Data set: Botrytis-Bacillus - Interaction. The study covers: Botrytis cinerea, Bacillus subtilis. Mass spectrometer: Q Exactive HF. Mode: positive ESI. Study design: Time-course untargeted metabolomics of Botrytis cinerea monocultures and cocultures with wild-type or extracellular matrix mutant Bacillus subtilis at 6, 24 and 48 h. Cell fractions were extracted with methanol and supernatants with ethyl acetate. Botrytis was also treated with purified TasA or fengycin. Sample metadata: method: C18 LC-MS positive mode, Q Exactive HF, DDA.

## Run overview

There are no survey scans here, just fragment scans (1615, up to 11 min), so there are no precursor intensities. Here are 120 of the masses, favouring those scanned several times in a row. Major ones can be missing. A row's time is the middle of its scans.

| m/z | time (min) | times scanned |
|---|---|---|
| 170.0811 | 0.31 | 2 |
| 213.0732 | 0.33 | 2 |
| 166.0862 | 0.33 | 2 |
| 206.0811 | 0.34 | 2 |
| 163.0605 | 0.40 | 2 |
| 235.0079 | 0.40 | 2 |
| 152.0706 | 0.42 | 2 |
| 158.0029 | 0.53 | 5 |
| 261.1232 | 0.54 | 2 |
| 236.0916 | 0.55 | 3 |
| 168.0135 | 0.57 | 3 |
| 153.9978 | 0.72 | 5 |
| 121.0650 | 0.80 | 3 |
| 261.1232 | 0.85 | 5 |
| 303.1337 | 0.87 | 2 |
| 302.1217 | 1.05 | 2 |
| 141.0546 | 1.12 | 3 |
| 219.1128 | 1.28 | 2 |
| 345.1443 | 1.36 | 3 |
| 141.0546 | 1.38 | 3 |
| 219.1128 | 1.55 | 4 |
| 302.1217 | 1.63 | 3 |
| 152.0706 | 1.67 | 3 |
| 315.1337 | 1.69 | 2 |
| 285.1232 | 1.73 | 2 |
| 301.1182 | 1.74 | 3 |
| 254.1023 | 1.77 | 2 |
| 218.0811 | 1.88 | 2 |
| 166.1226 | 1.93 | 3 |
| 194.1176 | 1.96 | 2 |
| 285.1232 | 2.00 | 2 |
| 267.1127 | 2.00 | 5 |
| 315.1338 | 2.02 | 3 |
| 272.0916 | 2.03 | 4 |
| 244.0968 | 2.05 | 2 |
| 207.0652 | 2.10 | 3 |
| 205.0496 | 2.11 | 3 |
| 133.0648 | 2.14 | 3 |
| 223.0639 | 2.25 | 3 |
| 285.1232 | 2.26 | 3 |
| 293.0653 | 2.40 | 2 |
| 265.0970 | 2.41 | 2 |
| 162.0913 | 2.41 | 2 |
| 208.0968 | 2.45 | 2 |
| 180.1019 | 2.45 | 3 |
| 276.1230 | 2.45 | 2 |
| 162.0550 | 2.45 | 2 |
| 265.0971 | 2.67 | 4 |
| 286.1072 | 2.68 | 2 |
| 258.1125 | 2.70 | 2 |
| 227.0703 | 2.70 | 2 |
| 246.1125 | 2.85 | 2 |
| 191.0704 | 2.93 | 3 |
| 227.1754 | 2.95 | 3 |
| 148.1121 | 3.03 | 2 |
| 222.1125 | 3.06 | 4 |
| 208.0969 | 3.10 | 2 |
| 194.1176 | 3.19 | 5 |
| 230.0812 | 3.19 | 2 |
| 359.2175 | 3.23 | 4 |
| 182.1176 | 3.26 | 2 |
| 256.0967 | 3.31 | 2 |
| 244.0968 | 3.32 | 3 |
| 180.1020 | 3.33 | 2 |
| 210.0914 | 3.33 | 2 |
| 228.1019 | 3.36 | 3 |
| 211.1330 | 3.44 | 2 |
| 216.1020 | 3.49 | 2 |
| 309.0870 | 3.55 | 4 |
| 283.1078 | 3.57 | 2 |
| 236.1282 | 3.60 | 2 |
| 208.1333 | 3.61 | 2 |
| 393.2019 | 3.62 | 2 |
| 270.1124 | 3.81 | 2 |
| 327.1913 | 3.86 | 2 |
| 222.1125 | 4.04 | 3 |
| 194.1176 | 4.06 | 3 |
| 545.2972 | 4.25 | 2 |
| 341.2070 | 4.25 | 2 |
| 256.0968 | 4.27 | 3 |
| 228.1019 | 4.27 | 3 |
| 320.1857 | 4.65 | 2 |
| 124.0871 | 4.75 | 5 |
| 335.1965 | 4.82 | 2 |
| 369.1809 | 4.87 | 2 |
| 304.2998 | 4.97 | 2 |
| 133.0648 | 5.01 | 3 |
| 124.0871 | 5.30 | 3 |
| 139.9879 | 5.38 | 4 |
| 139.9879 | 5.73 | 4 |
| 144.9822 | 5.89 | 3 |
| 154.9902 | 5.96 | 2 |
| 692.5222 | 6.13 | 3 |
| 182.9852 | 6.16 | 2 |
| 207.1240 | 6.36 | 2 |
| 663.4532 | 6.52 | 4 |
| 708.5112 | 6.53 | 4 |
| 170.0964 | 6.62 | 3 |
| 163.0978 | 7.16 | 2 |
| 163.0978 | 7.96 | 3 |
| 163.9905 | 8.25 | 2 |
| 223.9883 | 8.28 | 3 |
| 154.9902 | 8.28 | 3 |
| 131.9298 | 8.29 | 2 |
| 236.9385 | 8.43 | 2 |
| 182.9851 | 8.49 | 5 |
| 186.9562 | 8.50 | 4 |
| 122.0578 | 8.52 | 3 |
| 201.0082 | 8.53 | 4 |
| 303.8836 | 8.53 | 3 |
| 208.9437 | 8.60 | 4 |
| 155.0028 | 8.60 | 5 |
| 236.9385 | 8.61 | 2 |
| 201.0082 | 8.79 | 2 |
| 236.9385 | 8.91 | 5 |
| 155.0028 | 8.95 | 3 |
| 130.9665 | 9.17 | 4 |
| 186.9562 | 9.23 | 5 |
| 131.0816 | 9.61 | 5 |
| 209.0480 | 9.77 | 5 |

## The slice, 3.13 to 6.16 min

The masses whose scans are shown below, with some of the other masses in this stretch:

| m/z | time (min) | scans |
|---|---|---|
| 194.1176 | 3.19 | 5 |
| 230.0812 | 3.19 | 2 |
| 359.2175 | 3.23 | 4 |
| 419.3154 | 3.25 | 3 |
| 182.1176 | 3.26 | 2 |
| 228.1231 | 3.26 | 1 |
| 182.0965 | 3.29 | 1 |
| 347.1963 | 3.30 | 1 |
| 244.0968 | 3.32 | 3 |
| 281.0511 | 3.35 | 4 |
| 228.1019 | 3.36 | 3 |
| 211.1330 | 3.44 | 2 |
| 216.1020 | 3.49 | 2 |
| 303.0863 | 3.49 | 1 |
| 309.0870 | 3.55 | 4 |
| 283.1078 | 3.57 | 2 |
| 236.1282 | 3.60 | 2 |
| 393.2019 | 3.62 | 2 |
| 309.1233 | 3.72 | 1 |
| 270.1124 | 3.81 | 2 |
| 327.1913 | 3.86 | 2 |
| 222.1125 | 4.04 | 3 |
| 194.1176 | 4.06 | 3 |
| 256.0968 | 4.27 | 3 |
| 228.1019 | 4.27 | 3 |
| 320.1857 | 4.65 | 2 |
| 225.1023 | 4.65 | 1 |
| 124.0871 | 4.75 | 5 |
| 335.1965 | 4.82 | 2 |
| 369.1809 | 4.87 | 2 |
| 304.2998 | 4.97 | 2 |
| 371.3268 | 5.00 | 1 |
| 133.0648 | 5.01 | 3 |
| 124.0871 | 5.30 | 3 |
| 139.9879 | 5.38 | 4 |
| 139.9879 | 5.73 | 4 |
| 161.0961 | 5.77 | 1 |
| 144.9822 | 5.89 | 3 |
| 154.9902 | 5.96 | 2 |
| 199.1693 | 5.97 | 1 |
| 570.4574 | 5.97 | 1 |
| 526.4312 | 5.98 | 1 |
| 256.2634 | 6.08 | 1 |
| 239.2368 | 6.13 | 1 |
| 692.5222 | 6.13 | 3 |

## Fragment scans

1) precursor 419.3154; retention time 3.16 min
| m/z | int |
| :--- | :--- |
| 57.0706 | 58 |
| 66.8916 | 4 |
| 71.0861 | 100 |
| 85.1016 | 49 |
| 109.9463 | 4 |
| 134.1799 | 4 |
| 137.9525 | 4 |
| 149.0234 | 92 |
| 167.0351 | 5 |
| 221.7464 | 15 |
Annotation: C26H43O4+; most likely C26H42O4 as [M+H]+. No structure assigned. Likely class: Benzene and substituted derivatives.
Peak formulas, by exact mass:
- 167.0351: C8H7O4+
- 149.0234: C8H5O3+
- 85.1016: C6H13+
- 71.0861: C5H11+
- 57.0706: C4H9+

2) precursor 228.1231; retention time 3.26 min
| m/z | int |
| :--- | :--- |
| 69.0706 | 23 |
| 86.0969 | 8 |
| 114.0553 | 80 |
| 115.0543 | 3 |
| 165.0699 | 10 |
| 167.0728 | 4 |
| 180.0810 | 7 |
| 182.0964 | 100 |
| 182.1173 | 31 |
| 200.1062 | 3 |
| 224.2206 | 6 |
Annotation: Ion formula probably C11H18NO4+. Likely class: Carboxylic acids and derivatives.
Peak formulas, by exact mass:
- 182.1173: C10H16NO2+ loss of CH2O2
- 114.0553: C5H8NO2+
- 86.0969: C5H12N+
- 69.0706: C5H9+

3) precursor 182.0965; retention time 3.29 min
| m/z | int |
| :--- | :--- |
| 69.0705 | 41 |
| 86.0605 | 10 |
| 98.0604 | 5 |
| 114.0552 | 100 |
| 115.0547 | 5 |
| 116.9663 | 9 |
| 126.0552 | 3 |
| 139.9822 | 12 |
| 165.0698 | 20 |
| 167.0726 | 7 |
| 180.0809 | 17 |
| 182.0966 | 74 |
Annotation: The ion is C13H12N+.

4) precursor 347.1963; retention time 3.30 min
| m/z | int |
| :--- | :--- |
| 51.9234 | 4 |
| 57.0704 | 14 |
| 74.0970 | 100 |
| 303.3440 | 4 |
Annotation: Ion formula probably C19H27N2O4+.
Peak formulas, by exact mass:
- 74.0970: C4H12N+
- 57.0704: C4H9+

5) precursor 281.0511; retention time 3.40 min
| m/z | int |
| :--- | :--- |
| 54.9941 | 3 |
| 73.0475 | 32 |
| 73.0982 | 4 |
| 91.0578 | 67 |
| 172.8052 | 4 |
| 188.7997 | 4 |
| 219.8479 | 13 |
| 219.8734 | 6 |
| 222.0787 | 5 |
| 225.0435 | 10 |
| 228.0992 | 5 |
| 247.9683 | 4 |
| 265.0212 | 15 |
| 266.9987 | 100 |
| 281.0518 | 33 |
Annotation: Reads as siloxane background ion.

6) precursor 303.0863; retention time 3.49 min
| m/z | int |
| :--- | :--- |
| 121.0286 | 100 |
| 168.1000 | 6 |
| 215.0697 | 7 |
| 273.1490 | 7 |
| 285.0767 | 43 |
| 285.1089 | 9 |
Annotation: C16H15O6+; most likely C16H14O6 as [M+H]+. No structure assigned.
Peak formulas, by exact mass:
- 285.0767: C16H13O5+ loss of H2O
- 215.0697: C13H11O3+ loss of C3H4O3
- 121.0286: C7H5O2+

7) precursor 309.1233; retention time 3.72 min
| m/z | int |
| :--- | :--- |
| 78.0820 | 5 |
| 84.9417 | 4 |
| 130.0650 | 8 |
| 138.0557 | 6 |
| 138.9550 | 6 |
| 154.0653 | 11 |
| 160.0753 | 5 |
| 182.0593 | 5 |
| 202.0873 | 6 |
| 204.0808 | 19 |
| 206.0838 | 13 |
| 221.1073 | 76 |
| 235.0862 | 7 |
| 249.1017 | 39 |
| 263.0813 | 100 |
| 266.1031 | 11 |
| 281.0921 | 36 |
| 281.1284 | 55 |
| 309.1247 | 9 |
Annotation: C18H17N2O3+; most likely C18H16N2O3 as [M+H]+. No structure assigned.
Peak formulas, by exact mass:
- 309.1247: C18H17N2O3+ precursor
- 281.1284: C17H17N2O2+ loss of CO
- 281.0921: C16H13N2O3+ loss of C2H4
- 263.0813: C16H11N2O2+ loss of C2H6O
- 249.1017: C16H13N2O+ loss of C2H4O2
- 235.0862: C15H11N2O+ loss of C3H6O2
- 221.1073: C15H13N2+ loss of C3H4O3
- 206.0838: C14H10N2+•
- 204.0808: C15H10N+
- 202.0873: C12H12NO2+
- 160.0753: C10H10NO+
- 154.0653: C11H8N+
- 138.0557: C7H8NO2+
- 130.0650: C9H8N+

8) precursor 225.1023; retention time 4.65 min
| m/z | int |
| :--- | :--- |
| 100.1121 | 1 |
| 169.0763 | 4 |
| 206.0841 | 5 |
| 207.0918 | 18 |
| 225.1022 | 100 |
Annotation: The ion is C14H13N2O+.
Peak formulas, by exact mass:
- 225.1022: C14H13N2O+ precursor
- 207.0918: C14H11N2+ loss of H2O
- 206.0841: C14H10N2+•
- 169.0763: C11H9N2+ loss of C3H4O

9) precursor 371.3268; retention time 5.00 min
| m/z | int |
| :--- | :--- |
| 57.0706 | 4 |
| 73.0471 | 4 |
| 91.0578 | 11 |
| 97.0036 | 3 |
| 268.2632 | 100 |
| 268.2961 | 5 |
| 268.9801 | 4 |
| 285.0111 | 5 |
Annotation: The ion is C21H43N2O3+.
Peak formulas, by exact mass:
- 268.2632: C17H34NO+

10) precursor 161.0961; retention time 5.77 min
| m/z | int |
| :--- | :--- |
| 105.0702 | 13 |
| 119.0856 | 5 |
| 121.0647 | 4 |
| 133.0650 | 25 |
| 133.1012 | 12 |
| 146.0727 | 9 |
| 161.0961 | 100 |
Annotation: The ion is C11H13O+.
Peak formulas, by exact mass:
- 161.0961: C11H13O+ precursor
- 146.0727: C10H10O+•
- 133.1012: C10H13+ loss of CO
- 133.0650: C9H9O+ loss of C2H4
- 121.0647: C8H9O+ loss of C3H4
- 119.0856: C9H11+ loss of C2H2O
- 105.0702: C8H9+ loss of C3H4O

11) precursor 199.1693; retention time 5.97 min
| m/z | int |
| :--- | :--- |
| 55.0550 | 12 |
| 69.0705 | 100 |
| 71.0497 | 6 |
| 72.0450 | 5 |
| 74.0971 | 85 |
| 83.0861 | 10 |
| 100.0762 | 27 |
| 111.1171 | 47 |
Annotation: C12H23O2+; most likely C12H22O2 as [M+H]+. No structure assigned.
Peak formulas, by exact mass:
- 111.1171: C8H15+ loss of C4H8O2
- 83.0861: C6H11+
- 71.0497: C4H7O+
- 69.0705: C5H9+
- 55.0550: C4H7+

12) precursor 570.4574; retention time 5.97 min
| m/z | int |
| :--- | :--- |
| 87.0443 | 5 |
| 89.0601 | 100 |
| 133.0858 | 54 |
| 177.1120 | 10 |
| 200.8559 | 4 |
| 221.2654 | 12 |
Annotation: C29H64NO9+; most likely C29H60O9 as [M+NH4]+. No structure assigned. Likely class: Organooxygen compounds.
Peak formulas, by exact mass:
- 177.1120: C8H17O4+
- 133.0858: C6H13O3+
- 89.0601: C4H9O2+
- 87.0443: C4H7O2+
Possible structures for C29H60O9 [M+NH4]+ (probability):
- CCCCCCCCCCCC(C)OCCOCCOCCOCCOCCOCCOCCOCCO, p=26%
- CCCCCCCCCCCCCOCCOCCOCCOCCOCCOCCOCCOCCO, p=14%
- CCCCCCCCCCC(CC)OCCOCCOCCOCCOCCOCCOCCOCCO (in silico), p=4%
- CCCCCCC(CCCCCC)OCCOCCOCCOCCOCCOCCOCCOCCO (in silico), p=3%
- something else, p=53%

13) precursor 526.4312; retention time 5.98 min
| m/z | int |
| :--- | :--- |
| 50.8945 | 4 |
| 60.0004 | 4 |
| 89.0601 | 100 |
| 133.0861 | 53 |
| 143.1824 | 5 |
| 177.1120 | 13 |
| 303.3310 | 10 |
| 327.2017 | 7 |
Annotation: C27H60NO8+; most likely C27H56O8 as [M+NH4]+. No structure assigned. Likely class: Organooxygen compounds.
Peak formulas, by exact mass:
- 327.2017: C14H31O8+
Possible structures for C27H56O8 [M+NH4]+ (probability):
- CCCCCCCCCCCCCOCCOCCOCCOCCOCCOCCOCCO, p=19%
- CCCCCCCCCCCC(C)OCCOCCOCCOCCOCCOCCOCCO (in silico), p=10%
- something else, p=71%

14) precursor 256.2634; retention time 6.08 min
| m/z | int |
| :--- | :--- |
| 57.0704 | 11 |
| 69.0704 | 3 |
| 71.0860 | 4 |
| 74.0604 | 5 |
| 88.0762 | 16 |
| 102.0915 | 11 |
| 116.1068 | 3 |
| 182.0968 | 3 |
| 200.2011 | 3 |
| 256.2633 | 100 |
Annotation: Level 2: Palmitamide | C16H33NO | [M+H]+ | CCCCCCCCCCCCCCCC(N)=O Lipid shorthand: FA 16:0 amide. Chain isomers are possible. Class: Lipids and lipid-like molecules > Fatty Acyls.
Peak formulas, by exact mass:
- 256.2633: C16H34NO+ precursor
- 116.1068: C6H14NO+
- 102.0915: C5H12NO+
- 88.0762: C4H10NO+
- 74.0604: C3H8NO+
- 71.0860: C5H11+
- 69.0704: C5H9+
- 57.0704: C4H9+

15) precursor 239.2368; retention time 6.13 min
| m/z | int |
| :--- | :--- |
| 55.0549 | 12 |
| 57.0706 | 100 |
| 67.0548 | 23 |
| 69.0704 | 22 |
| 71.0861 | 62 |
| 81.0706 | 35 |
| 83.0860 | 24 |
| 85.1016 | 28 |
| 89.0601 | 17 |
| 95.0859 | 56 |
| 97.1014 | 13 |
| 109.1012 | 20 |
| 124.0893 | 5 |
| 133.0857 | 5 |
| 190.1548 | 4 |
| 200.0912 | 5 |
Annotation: The ion is C16H31O+. Likely class: Fatty Acyls.
Peak formulas, by exact mass:
- 109.1012: C8H13+
- 97.1014: C7H13+
- 95.0859: C7H11+
- 85.1016: C6H13+
- 83.0860: C6H11+
- 81.0706: C6H9+
- 71.0861: C5H11+
- 69.0704: C5H9+
- 67.0548: C5H7+
- 57.0706: C4H9+
- 55.0549: C4H7+

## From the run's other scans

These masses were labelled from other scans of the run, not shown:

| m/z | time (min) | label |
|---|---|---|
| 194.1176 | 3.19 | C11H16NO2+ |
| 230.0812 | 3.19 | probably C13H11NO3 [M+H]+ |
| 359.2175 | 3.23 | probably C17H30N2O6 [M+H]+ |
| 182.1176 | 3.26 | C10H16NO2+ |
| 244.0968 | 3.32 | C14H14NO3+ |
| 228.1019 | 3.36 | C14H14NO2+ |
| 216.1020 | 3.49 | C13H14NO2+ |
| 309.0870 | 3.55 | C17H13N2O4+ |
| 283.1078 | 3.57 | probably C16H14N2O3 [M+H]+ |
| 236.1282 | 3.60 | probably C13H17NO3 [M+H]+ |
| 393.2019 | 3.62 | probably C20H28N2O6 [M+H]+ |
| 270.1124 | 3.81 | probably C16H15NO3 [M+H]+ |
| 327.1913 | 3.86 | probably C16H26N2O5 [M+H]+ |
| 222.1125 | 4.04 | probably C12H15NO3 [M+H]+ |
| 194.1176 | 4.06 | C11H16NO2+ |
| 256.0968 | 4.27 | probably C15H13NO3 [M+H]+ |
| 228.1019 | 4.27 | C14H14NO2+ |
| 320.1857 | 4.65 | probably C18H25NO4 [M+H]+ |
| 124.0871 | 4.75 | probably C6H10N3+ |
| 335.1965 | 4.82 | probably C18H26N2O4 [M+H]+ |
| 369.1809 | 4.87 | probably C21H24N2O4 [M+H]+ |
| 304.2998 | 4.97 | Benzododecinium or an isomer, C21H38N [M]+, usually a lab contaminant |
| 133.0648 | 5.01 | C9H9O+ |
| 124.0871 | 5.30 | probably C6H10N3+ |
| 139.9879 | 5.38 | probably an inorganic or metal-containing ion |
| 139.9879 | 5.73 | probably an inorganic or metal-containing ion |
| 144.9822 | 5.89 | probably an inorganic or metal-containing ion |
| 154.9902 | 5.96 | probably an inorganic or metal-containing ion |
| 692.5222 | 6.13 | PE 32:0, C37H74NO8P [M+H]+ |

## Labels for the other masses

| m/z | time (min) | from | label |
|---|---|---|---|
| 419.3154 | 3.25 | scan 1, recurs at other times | probably C26H42O4 [M+H]+ (perhaps background, or a peak's tail) |
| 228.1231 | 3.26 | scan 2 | tentatively C11H18NO4+ |
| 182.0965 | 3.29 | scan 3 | probably C13H12N+ |
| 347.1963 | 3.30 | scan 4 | tentatively C19H27N2O4+ |
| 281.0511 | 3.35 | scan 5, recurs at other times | probably a siloxane background ion (perhaps background, or a peak's tail) |
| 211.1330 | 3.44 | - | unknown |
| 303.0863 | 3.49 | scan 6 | probably C16H14O6 [M+H]+ |
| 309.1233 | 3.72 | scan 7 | probably C18H16N2O3 [M+H]+ |
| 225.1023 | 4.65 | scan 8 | C14H13N2O+ |
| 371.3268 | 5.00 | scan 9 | C21H43N2O3+ |
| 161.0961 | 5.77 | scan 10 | C11H13O+ |
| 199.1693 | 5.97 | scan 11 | probably C12H22O2 [M+H]+ |
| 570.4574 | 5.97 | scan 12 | probably C29H60O9 [M+NH4]+ |
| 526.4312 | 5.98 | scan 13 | probably C27H56O8 [M+NH4]+ |
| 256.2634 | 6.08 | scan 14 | putatively Palmitamide or an isomer, C16H33NO [M+H]+, usually a lab contaminant |
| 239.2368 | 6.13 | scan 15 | C16H31O+ |